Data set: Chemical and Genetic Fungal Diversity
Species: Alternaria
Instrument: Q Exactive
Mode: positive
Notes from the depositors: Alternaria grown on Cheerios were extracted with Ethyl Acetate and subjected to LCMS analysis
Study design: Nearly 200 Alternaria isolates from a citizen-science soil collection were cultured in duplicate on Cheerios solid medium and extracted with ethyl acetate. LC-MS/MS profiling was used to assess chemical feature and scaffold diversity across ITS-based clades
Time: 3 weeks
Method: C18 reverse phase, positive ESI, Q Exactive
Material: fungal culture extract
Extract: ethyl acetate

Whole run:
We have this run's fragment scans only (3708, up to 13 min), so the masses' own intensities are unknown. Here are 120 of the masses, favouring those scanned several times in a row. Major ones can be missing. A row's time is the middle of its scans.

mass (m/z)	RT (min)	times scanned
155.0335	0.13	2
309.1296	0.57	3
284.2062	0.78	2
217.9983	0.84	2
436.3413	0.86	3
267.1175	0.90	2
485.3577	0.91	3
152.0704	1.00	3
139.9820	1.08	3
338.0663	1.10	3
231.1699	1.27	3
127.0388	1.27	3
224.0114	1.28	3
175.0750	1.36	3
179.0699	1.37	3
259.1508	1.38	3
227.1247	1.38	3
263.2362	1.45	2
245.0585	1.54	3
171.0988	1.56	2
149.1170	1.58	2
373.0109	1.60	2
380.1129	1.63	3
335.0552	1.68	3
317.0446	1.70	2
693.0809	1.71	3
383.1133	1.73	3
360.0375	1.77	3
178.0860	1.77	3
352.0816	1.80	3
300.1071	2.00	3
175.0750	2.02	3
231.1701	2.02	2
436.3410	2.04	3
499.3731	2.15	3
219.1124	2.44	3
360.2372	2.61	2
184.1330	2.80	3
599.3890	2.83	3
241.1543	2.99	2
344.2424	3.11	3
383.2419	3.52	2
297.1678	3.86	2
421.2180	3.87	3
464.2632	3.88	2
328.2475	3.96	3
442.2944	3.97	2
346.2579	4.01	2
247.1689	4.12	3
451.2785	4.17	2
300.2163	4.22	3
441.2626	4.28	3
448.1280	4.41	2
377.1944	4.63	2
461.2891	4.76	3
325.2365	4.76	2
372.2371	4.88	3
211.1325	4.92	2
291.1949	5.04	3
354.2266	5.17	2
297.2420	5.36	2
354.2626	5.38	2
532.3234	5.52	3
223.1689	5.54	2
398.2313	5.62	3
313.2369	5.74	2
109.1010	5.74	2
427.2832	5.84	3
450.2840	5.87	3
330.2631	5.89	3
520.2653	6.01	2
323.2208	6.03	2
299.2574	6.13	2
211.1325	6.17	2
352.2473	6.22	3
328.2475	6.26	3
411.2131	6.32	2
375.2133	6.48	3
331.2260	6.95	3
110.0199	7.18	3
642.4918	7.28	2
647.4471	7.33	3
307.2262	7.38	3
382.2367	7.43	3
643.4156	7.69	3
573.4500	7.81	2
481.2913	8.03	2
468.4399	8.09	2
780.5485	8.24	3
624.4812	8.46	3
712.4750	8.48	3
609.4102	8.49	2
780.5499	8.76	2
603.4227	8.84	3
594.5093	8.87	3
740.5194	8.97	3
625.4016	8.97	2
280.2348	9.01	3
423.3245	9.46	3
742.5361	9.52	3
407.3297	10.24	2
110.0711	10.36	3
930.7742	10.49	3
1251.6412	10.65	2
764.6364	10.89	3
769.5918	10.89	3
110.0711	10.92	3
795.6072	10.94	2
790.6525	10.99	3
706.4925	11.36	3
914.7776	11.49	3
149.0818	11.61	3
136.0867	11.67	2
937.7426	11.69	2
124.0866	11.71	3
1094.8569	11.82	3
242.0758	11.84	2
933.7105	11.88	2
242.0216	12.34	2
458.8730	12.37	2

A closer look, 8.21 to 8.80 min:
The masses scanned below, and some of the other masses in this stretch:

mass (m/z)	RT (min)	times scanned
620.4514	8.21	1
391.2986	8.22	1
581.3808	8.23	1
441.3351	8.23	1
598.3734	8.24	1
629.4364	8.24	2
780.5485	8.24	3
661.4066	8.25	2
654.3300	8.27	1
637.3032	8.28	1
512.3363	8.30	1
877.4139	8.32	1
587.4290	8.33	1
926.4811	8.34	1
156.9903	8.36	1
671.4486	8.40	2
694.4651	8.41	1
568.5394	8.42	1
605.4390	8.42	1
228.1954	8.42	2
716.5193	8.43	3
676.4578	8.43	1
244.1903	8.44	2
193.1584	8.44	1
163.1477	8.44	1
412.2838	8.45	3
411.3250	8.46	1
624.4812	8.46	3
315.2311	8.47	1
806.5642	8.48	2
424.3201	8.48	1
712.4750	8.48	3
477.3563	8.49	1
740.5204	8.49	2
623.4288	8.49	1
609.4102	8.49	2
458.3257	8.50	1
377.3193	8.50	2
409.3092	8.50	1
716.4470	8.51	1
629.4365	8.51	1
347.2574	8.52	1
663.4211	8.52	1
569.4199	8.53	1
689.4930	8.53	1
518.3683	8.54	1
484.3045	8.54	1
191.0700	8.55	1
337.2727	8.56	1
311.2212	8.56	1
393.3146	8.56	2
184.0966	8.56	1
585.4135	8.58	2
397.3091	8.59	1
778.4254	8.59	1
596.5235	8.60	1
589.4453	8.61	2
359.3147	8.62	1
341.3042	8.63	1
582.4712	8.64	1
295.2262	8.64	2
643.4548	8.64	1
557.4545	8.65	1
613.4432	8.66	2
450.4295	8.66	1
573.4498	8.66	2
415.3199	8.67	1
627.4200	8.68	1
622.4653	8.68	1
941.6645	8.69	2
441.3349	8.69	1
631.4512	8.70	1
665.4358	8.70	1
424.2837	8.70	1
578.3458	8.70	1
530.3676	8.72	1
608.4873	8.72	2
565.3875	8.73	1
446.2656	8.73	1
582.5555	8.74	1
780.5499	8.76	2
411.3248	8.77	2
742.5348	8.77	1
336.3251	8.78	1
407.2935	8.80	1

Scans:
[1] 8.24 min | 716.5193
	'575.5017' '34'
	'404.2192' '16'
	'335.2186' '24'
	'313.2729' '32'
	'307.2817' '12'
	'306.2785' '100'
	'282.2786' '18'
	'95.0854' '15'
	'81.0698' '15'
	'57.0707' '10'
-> Fragments are those of a phosphatidylethanolamine. Mass fits PE 34:2, C39H74NO8P, as [M+H]+.
Peak assignments:
  57.0707 = C4H9+
  81.0698 = C6H9+
  95.0854 = C7H11+
  282.2786 = C18H36NO+
  306.2785 = C20H36NO+
  313.2729 = C19H37O3+
  404.2192 = C19H35NO6P+
  575.5017 = C37H67O4+

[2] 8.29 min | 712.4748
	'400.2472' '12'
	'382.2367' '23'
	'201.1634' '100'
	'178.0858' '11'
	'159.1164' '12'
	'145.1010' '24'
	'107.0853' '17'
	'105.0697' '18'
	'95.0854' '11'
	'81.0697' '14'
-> Tentative formulas, best first: C37H66N3O10+ 0.39; C42H66NO8+ 0.30; C40H67NNaO8+ 0.10. Small ions: 159.1164 C12H15+, 145.1010 C11H13+, 107.0853 C8H11+, 105.0697 C8H9+, 95.0854 C7H11+, 81.0697 C6H9+.

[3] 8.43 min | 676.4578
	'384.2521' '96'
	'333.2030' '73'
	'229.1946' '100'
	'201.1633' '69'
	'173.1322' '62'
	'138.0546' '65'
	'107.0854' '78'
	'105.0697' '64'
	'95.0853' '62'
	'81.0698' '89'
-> Small ions: 173.1322 C13H17+, 138.0546 C7H8NO2+, 107.0854 C8H11+, 105.0697 C8H9+, 95.0853 C7H11+, 81.0698 C6H9+.

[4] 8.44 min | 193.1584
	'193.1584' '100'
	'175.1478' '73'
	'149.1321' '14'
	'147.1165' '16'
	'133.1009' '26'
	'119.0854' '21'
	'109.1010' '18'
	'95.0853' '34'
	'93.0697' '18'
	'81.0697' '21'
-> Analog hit: 12-Hydroxy lauric acid | O=C(O)CCCCCCCCCCCO | [M+H-2H2O]+ | delta +12.0000 | +C. That gives C13H21O+. The formula is firmer than the structure.
Peak assignments:
  81.0697 = C6H9+
  93.0697 = C7H9+
  95.0853 = C7H11+ (loss of C6H10O)
  109.1010 = C8H13+ (loss of C5H8O)
  119.0854 = C9H11+ (loss of C4H10O)
  147.1165 = C11H15+ (loss of C2H6O)
  149.1321 = C11H17+ (loss of C2H4O)
  175.1478 = C13H19+ (loss of H2O)
  193.1584 = precursor

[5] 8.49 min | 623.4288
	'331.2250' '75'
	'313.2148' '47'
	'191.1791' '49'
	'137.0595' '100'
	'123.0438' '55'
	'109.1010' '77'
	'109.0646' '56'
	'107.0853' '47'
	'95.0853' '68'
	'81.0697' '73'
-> Ion formula probably C39H59O6+.
Peak assignments:
  81.0697 = C6H9+
  95.0853 = C7H11+
  107.0853 = C8H11+
  109.0646 = C7H9O+
  109.1010 = C8H13+
  123.0438 = C7H7O2+
  137.0595 = C8H9O2+
  191.1791 = C14H23+
  313.2148 = C21H29O2+
  331.2250 = C21H31O3+

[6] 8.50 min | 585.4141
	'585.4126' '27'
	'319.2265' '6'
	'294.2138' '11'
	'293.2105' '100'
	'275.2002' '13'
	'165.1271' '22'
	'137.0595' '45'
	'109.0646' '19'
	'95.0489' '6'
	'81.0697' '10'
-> Composition C36H57O6+; not identified further.
Peak assignments:
  81.0697 = C6H9+
  95.0489 = C6H7O+
  109.0646 = C7H9O+
  137.0595 = C8H9O2+
  165.1271 = C11H17O+
  275.2002 = C18H27O2+
  293.2105 = C18H29O3+
  319.2265 = C20H31O3+
  585.4126 = precursor

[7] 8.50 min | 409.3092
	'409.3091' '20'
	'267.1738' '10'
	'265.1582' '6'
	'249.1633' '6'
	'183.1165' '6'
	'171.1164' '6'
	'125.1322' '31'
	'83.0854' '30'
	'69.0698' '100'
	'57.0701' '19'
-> Composition C28H41O2+; not identified further.
Peak assignments:
  57.0701 = C4H9+
  69.0698 = C5H9+
  83.0854 = C6H11+
  125.1322 = C9H17+
  171.1164 = C13H15+
  183.1165 = C14H15+
  249.1633 = C19H21+
  265.1582 = C19H21O+
  267.1738 = C19H23O+
  409.3091 = precursor
Possible structures for C28H40O2 [M+H]+ (probability):
  Tricholimbrin C, Cc1c2c(cc3c1CCC1(C)C3C(=O)CC1C(C)C=CC(C)C(C)C)CCC(O)C2 (0.08)
  Citreoanthrasteroide A, Cc1c2c(cc3c1C(=O)CC1(C)C3CCC1C(C)C=CC(C)C(C)C)CCC(O)C2 (0.03)
  something else (0.89)

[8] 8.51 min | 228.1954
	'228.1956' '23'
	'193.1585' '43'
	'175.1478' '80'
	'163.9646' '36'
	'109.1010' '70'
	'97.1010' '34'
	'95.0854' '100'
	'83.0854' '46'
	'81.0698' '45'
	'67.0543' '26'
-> Composition C13H26NO2+; not identified further. Class: Fatty Acyls.
Peak assignments:
  67.0543 = C5H7+
  81.0698 = C6H9+
  83.0854 = C6H11+
  95.0854 = C7H11+
  97.1010 = C7H13+
  109.1010 = C8H13+
  175.1478 = C13H19+ (loss of 2 H2O + NH3)
  193.1585 = C13H21O+ (loss of H2O + NH3)
  228.1956 = precursor

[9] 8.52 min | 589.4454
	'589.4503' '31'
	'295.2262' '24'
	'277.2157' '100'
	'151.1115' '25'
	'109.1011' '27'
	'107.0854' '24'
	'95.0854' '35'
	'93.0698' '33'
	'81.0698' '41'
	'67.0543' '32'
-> Composition C36H61O6+; not identified further.
Peak assignments:
  67.0543 = C5H7+
  81.0698 = C6H9+
  93.0698 = C7H9+
  95.0854 = C7H11+
  107.0854 = C8H11+
  109.1011 = C8H13+
  151.1115 = C10H15O+
  277.2157 = C18H29O2+
  295.2262 = C18H31O3+
  589.4503 = precursor

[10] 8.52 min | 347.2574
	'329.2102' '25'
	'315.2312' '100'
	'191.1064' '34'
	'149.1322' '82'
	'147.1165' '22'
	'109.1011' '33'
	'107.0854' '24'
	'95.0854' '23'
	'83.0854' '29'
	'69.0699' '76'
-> Composition C22H35O3+; not identified further.
Peak assignments:
  69.0699 = C5H9+
  83.0854 = C6H11+
  95.0854 = C7H11+
  107.0854 = C8H11+
  109.1011 = C8H13+
  147.1165 = C11H15+
  149.1322 = C11H17+
  191.1064 = C12H15O2+
  315.2312 = C21H31O2+ (loss of CH4O)

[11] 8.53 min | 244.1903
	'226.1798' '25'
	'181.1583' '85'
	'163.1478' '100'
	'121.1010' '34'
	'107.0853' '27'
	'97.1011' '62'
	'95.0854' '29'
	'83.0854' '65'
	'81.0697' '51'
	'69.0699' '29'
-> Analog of Brassylic acid (O=C(O)CCCCCCCCCCCC(=O)O); mass difference -0.9840, +HN -O. Formula C13H25NO3, [M+H]+. Reads as O replaced by NH (such as acid to amide). The link is tentative.
Peak assignments:
  69.0699 = C5H9+
  81.0697 = C6H9+
  83.0854 = C6H11+
  95.0854 = C7H11+
  97.1011 = C7H13+
  107.0853 = C8H11+
  163.1478 = C12H19+
  181.1583 = C12H21O+ (loss of CH5NO2)
  226.1798 = C13H24NO2+ (loss of H2O)

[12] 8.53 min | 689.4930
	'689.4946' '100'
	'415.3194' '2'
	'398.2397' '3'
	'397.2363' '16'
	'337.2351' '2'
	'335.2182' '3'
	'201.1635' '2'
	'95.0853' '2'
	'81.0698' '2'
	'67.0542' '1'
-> Small ions: 95.0853 C7H11+, 81.0698 C6H9+, 67.0542 C5H7+.

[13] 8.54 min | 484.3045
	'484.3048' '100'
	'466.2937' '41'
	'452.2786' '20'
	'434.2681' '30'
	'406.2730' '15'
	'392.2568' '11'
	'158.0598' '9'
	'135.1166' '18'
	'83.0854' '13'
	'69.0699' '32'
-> Composition C29H42NO5+; not identified further.
Peak assignments:
  69.0699 = C5H9+
  83.0854 = C6H11+
  135.1166 = C10H15+
  158.0598 = C10H8NO+
  392.2568 = C26H34NO2+ (loss of C3H8O3)
  406.2730 = C27H36NO2+ (loss of C2H6O3)
  434.2681 = C28H36NO3+
  452.2786 = C28H38NO4+ (loss of CH4O)
  466.2937 = C29H40NO4+ (loss of H2O)
  484.3048 = precursor

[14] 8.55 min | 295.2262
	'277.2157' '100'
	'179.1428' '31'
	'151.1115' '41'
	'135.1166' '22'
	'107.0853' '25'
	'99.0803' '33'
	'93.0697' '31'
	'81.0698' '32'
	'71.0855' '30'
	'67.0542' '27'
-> Composition C18H31O3+; not identified further.
Peak assignments:
  67.0542 = C5H7+
  71.0855 = C5H11+
  81.0698 = C6H9+
  93.0697 = C7H9+
  99.0803 = C6H11O+
  107.0853 = C8H11+
  135.1166 = C10H15+
  151.1115 = C10H15O+
  179.1428 = C12H19O+
  277.2157 = C18H29O2+ (loss of H2O)

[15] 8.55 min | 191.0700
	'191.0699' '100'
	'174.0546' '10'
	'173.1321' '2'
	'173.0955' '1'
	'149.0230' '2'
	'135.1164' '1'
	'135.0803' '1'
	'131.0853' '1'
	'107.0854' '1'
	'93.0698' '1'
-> Reads as calcium adduct ion (CaC5H15N2O3+).

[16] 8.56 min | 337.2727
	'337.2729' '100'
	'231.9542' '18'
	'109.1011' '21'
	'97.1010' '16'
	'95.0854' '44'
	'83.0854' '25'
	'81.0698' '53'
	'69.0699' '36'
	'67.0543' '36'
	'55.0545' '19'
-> A weak lead: MG 18:2, C21H38O4, [M+H-H2O]+.
Peak assignments:
  55.0545 = C4H7+
  67.0543 = C5H7+
  69.0699 = C5H9+
  81.0698 = C6H9+
  83.0854 = C6H11+
  95.0854 = C7H11+
  97.1010 = C7H13+
  109.1011 = C8H13+
  337.2729 = precursor

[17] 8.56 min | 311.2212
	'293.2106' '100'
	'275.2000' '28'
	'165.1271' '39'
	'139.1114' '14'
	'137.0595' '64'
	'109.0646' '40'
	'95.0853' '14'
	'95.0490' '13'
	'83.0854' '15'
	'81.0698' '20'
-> C18H31O4+; most likely C18H30O4 as [M+H]+. No structure assigned.
Peak assignments:
  81.0698 = C6H9+
  83.0854 = C6H11+
  95.0490 = C6H7O+
  95.0853 = C7H11+
  109.0646 = C7H9O+
  137.0595 = C8H9O2+
  139.1114 = C9H15O+
  165.1271 = C11H17O+
  275.2000 = C18H27O2+ (loss of 2 H2O)
  293.2106 = C18H29O3+ (loss of H2O)

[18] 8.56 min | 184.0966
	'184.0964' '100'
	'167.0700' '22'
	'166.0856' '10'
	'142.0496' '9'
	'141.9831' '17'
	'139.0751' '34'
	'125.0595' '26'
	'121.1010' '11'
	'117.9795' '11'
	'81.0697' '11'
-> Composition C9H14NO3+; not identified further.
Peak assignments:
  81.0697 = C6H9+
  125.0595 = C7H9O2+ (loss of C2H5NO)
  139.0751 = C8H11O2+ (loss of CH3NO)
  142.0496 = C6H8NO3+ (loss of C3H6)
  166.0856 = C9H12NO2+ (loss of H2O)
  167.0700 = C9H11O3+ (loss of NH3)
  184.0964 = precursor

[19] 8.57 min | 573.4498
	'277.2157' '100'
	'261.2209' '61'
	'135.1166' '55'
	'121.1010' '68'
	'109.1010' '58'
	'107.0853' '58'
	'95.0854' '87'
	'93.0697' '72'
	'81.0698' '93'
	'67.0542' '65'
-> Level 3: related to the [M+H]+ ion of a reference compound, CC(=O)OC(C)(C)C1CCC(C)(C2CCC3(C)C2CCC2C4(C)CCC(O)C(C)(C)C4CCC23C)O1, with +C4H6O (+70.0419 Da). That gives C36H60O5 ([M+H]+). The scaffold is a hypothesis.
Peak assignments:
  67.0542 = C5H7+
  81.0698 = C6H9+
  93.0697 = C7H9+
  95.0854 = C7H11+
  107.0853 = C8H11+
  109.1010 = C8H13+
  135.1166 = C10H15+
  261.2209 = C18H29O+
  277.2157 = C18H29O2+

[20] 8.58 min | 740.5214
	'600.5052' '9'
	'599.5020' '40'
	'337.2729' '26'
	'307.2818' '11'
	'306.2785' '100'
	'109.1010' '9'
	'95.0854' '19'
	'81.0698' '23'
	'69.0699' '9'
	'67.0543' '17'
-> Lipid: PE 36:4 (C41H74NO8P, [M+H]+).
Peak assignments:
  67.0543 = C5H7+
  69.0699 = C5H9+
  81.0698 = C6H9+
  95.0854 = C7H11+
  109.1010 = C8H13+
  306.2785 = C20H36NO+
  337.2729 = C21H37O3+
  599.5020 = C39H67O4+

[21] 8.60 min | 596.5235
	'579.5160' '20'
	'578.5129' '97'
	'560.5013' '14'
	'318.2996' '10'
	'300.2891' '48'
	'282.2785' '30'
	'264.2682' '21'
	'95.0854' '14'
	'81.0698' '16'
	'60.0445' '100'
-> C36H70NO5+; most likely C36H69NO5 as [M+H]+. No structure assigned.
Peak assignments:
  60.0445 = C2H6NO+
  81.0698 = C6H9+
  95.0854 = C7H11+
  264.2682 = C18H34N+
  282.2785 = C18H36NO+
  300.2891 = C18H38NO2+
  318.2996 = C18H40NO3+
  560.5013 = C36H66NO3+ (loss of 2 H2O)
  578.5129 = C36H68NO4+ (loss of H2O)

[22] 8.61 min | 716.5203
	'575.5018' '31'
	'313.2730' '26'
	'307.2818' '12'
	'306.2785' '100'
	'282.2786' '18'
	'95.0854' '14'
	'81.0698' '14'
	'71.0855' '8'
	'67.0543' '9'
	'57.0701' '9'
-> PE 34:2, C39H74NO8P, [M+H]+; phosphatidylethanolamine by its class-specific fragments.
Peak assignments:
  57.0701 = C4H9+
  67.0543 = C5H7+
  71.0855 = C5H11+
  81.0698 = C6H9+
  95.0854 = C7H11+
  282.2786 = C18H36NO+
  306.2785 = C20H36NO+
  313.2730 = C19H37O3+
  575.5018 = C37H67O4+

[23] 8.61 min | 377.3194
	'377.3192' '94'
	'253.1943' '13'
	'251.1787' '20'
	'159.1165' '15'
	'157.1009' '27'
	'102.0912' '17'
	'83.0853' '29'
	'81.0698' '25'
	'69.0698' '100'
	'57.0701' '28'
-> Composition C28H41+; not identified further. Class: Steroids and steroid derivatives.
Peak assignments:
  57.0701 = C4H9+
  69.0698 = C5H9+
  81.0698 = C6H9+
  83.0853 = C6H11+
  157.1009 = C12H13+
  159.1165 = C12H15+
  251.1787 = C19H23+
  253.1943 = C19H25+
  377.3192 = precursor

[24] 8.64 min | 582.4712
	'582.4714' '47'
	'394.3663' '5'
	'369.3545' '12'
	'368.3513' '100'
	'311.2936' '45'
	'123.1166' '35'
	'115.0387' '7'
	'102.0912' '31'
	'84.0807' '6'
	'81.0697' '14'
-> Composition C34H64NO6+; not identified further.
Peak assignments:
  81.0697 = C6H9+
  84.0807 = C5H10N+
  102.0912 = C5H12NO+
  115.0387 = C5H7O3+
  123.1166 = C9H15+
  311.2936 = C20H39O2+
  368.3513 = C23H46NO2+
  394.3663 = C25H48NO2+
  582.4714 = precursor

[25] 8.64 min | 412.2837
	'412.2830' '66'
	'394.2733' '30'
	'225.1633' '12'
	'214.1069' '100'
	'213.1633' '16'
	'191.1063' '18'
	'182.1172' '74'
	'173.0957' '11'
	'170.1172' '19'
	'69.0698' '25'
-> C26H38NO3+; most likely C26H37NO3 as [M+H]+. No structure assigned.
Peak assignments:
  69.0698 = C5H9+
  170.1172 = C9H16NO2+
  173.0957 = C12H13O+
  182.1172 = C10H16NO2+
  191.1063 = C12H15O2+
  213.1633 = C16H21+
  225.1633 = C17H21+
  394.2733 = C26H36NO2+ (loss of H2O)
  412.2830 = precursor

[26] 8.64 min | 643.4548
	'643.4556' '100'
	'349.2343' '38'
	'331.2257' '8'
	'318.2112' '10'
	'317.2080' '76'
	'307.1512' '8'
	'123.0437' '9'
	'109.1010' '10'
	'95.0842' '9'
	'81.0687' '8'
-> Small ions: 123.0437 C7H7O2+, 109.1010 C8H13+.

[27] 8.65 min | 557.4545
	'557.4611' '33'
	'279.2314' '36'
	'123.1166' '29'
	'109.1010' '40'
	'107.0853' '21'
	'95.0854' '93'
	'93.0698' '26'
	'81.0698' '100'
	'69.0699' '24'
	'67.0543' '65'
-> Composition C36H61O4+; not identified further. Class: Fatty Acyls.
Peak assignments:
  67.0543 = C5H7+
  69.0699 = C5H9+
  81.0698 = C6H9+
  93.0698 = C7H9+
  95.0854 = C7H11+
  107.0853 = C8H11+
  109.1010 = C8H13+
  123.1166 = C9H15+
  279.2314 = C18H31O2+
  557.4611 = precursor

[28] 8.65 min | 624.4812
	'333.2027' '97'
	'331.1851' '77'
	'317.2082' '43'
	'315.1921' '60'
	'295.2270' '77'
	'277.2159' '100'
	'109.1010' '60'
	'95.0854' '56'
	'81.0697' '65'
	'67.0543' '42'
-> Small ions: 109.1010 C8H13+, 95.0854 C7H11+, 81.0697 C6H9+, 67.0543 C5H7+.

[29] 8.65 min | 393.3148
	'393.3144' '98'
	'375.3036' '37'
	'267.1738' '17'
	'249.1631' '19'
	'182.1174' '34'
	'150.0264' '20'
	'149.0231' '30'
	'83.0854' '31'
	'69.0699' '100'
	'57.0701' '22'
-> Composition C28H41O+; not identified further. Class: Steroids and steroid derivatives.
Peak assignments:
  57.0701 = C4H9+
  69.0699 = C5H9+
  83.0854 = C6H11+
  249.1631 = C19H21+
  267.1738 = C19H23O+
  375.3036 = C28H39+ (loss of H2O)
  393.3144 = precursor

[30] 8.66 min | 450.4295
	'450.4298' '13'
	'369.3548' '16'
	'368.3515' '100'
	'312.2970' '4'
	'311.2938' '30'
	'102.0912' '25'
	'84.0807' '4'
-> Composition C29H56NO2+; not identified further.
Peak assignments:
  84.0807 = C5H10N+
  102.0912 = C5H12NO+
  311.2938 = C20H39O2+
  368.3515 = C23H46NO2+ (loss of C6H10)
  450.4298 = precursor

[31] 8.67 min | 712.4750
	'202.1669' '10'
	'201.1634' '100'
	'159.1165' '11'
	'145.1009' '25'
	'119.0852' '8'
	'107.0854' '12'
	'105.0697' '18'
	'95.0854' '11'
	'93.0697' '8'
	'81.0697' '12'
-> Small ions: 159.1165 C12H15+, 145.1009 C11H13+, 119.0852 C9H11+, 107.0854 C8H11+, 105.0697 C8H9+, 95.0854 C7H11+, 93.0697 C7H9+, 81.0697 C6H9+.

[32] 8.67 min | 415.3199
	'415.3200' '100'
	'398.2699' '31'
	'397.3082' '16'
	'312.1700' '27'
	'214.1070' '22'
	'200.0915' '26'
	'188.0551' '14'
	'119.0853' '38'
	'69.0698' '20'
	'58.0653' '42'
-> C27H43O3+; most likely C27H42O3 as [M+H]+. No structure assigned. This scan alone may not settle the call.
Peak assignments:
  69.0698 = C5H9+
  119.0853 = C9H11+
  397.3082 = C27H41O2+ (loss of H2O)
  415.3200 = precursor

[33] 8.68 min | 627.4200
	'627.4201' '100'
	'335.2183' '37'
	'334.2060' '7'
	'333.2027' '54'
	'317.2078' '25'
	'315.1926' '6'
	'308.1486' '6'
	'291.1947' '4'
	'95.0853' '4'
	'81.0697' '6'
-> C36H60NaO7+; most likely C36H60O7 as [M+Na]+. No structure assigned. This ion alone may not settle the call.
Peak assignments:
  81.0697 = C6H9+
  95.0853 = C7H11+
  291.1947 = C18H27O3+
  315.1926 = C18H28NaO3+
  317.2078 = C18H30NaO3+
  333.2027 = C18H30NaO4+
  335.2183 = C18H32NaO4+
  627.4201 = precursor

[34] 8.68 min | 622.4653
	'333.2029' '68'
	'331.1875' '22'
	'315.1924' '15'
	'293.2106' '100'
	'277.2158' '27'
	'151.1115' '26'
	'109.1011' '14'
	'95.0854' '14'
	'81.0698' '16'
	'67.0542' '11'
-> Comes out with scan 33, and together they fit one molecule, C36H60O7, as [M+Na]+ there and [M+NH4]+ here. So this ion is probably C36H64NO7+.
Peak assignments:
  67.0542 = C5H7+
  81.0698 = C6H9+
  95.0854 = C7H11+
  109.1011 = C8H13+
  151.1115 = C10H15O+
  277.2158 = C18H29O2+
  293.2106 = C18H29O3+

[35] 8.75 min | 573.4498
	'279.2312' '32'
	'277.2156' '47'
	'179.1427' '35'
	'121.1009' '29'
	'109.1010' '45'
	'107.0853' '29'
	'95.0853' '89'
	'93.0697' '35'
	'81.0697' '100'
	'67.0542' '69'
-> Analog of 4,5,9,9,13,20,20-heptamethyl-24-oxahexacyclo[17.3.2.0<1,18>.0<4,17>.0<5,14>.0< 8,13>]tetracos-10-yl acetate (CC(=O)OC1CCC2(C)C(CCC3(C)C2CCC2C4C5OCC4(CCC5(C)C)CCC23C)C1(C)C); mass difference +88.0524, +C4H8O2. Likely C36H60O5, observed as [M+H]+. The formula is firmer than the structure.
Peak assignments:
  67.0542 = C5H7+
  81.0697 = C6H9+
  93.0697 = C7H9+
  95.0853 = C7H11+
  107.0853 = C8H11+
  109.1010 = C8H13+
  277.2156 = C18H29O2+
  279.2312 = C18H31O2+

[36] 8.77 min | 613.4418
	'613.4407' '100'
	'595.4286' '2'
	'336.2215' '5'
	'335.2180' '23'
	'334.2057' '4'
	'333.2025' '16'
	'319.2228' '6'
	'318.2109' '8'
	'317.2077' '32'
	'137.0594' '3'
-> Ion formula probably C33H61N2O8+. This scan alone may not settle the call.

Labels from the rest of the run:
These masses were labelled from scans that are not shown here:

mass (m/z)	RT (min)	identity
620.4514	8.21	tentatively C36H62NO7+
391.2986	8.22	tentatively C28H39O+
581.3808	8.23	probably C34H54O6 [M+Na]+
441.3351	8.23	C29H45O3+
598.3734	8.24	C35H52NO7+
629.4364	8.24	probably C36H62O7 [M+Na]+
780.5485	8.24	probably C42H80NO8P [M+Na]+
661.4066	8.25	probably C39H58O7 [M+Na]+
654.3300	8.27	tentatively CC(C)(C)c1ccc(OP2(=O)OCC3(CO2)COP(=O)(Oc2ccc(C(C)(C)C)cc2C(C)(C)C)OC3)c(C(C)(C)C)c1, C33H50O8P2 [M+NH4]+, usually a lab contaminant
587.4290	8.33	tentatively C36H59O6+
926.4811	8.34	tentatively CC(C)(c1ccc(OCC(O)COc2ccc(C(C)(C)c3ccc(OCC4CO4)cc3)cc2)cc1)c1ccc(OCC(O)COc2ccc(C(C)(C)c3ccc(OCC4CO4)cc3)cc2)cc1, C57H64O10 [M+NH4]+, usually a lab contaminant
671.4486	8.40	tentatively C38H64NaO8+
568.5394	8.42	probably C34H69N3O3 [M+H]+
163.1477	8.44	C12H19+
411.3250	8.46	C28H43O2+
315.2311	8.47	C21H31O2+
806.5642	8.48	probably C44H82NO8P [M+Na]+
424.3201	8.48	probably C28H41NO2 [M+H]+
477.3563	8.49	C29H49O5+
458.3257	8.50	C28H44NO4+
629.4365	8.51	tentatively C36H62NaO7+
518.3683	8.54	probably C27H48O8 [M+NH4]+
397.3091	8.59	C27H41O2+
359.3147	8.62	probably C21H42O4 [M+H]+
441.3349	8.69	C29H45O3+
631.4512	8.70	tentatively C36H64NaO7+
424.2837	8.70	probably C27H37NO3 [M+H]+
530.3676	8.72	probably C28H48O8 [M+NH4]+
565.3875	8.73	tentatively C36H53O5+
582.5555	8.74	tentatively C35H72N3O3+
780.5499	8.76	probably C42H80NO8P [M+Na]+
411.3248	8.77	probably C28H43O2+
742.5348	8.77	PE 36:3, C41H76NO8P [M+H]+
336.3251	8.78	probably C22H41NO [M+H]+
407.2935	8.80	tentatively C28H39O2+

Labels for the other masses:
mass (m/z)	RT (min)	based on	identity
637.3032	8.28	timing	probably [M+H]+ of the molecule that gives 654.3300 (C33H50O8P2), usually a lab contaminant
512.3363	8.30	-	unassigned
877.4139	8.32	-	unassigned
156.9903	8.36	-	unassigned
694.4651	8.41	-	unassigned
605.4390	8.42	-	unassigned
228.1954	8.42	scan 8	C13H26NO2+
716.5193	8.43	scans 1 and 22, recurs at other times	PE 34:2, C39H74NO8P [M+H]+ (perhaps background, or a peak's tail)
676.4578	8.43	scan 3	unassigned
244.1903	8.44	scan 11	probably C13H25NO3 [M+H]+
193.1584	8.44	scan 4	C13H21O+
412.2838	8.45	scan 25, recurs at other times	probably C26H37NO3 [M+H]+ (perhaps background, or a peak's tail)
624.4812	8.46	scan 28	unassigned
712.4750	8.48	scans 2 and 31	unassigned
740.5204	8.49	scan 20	PE 36:4, C41H74NO8P [M+H]+
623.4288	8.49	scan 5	tentatively C39H59O6+
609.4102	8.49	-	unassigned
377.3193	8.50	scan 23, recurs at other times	C28H41+ (perhaps background, or a peak's tail)
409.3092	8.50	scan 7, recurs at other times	C28H41O2+ (perhaps background, or a peak's tail)
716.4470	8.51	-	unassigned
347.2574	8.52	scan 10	C22H35O3+
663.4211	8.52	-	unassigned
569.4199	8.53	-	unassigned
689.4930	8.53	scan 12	unassigned
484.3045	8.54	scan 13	C29H42NO5+
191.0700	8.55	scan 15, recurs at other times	probably a calcium adduct ion (perhaps background, or a peak's tail)
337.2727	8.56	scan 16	tentatively MG 18:2, C21H38O4 [M+H-H2O]+
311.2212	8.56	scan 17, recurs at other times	probably C18H30O4 [M+H]+ (perhaps background, or a peak's tail)
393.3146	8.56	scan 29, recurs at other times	C28H41O+ (perhaps background, or a peak's tail)
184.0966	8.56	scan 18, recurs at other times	C9H14NO3+ (perhaps background, or a peak's tail)
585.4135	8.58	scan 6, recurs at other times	C36H57O6+ (perhaps background, or a peak's tail)
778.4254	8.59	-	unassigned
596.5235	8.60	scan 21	probably C36H69NO5 [M+H]+
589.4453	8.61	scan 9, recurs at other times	C36H61O6+ (perhaps background, or a peak's tail)
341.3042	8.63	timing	probably [M+H-H2O]+ of the molecule that gives 359.3147 (C21H42O4)
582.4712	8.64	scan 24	C34H64NO6+
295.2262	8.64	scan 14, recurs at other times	C18H31O3+ (perhaps background, or a peak's tail)
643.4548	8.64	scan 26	unassigned
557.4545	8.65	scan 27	C36H61O4+
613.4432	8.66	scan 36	tentatively C33H61N2O8+
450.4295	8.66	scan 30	C29H56NO2+
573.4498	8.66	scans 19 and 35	probably C36H60O5 [M+H]+
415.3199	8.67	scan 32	probably C27H42O3 [M+H]+
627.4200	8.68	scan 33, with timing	probably [M+Na]+ of the molecule that gives 622.4653 (C36H60O7)
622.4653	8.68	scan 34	probably C36H60O7 [M+NH4]+
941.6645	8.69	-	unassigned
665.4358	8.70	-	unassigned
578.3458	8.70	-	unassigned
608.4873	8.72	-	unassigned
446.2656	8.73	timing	probably [M+Na]+ of the molecule that gives 424.2837 (C27H37NO3)

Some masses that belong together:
- At 8.27 min, 2 masses probably come from one molecule, tentatively CC(C)(C)c1ccc(OP2(=O)OCC3(CO2)COP(=O)(Oc2ccc(C(C)(C)C)cc2C(C)(C)C)OC3)c(C(C)(C)C)c1 (C33H50O8P2), usually a lab contaminant: 654.3300 [M+NH4]+ and 637.3032 [M+H]+.
- At 8.62 min, 2 masses probably come from one molecule, C21H42O4: 359.3147 [M+H]+ and 341.3042 [M+H-H2O]+.
- At 8.68 min, 2 masses probably come from one molecule, C36H60O7: 622.4653 [M+NH4]+ and 627.4200 [M+Na]+.
- At 8.70 min, 2 masses probably come from one molecule, C27H37NO3: 424.2837 [M+H]+ and 446.2656 [M+Na]+.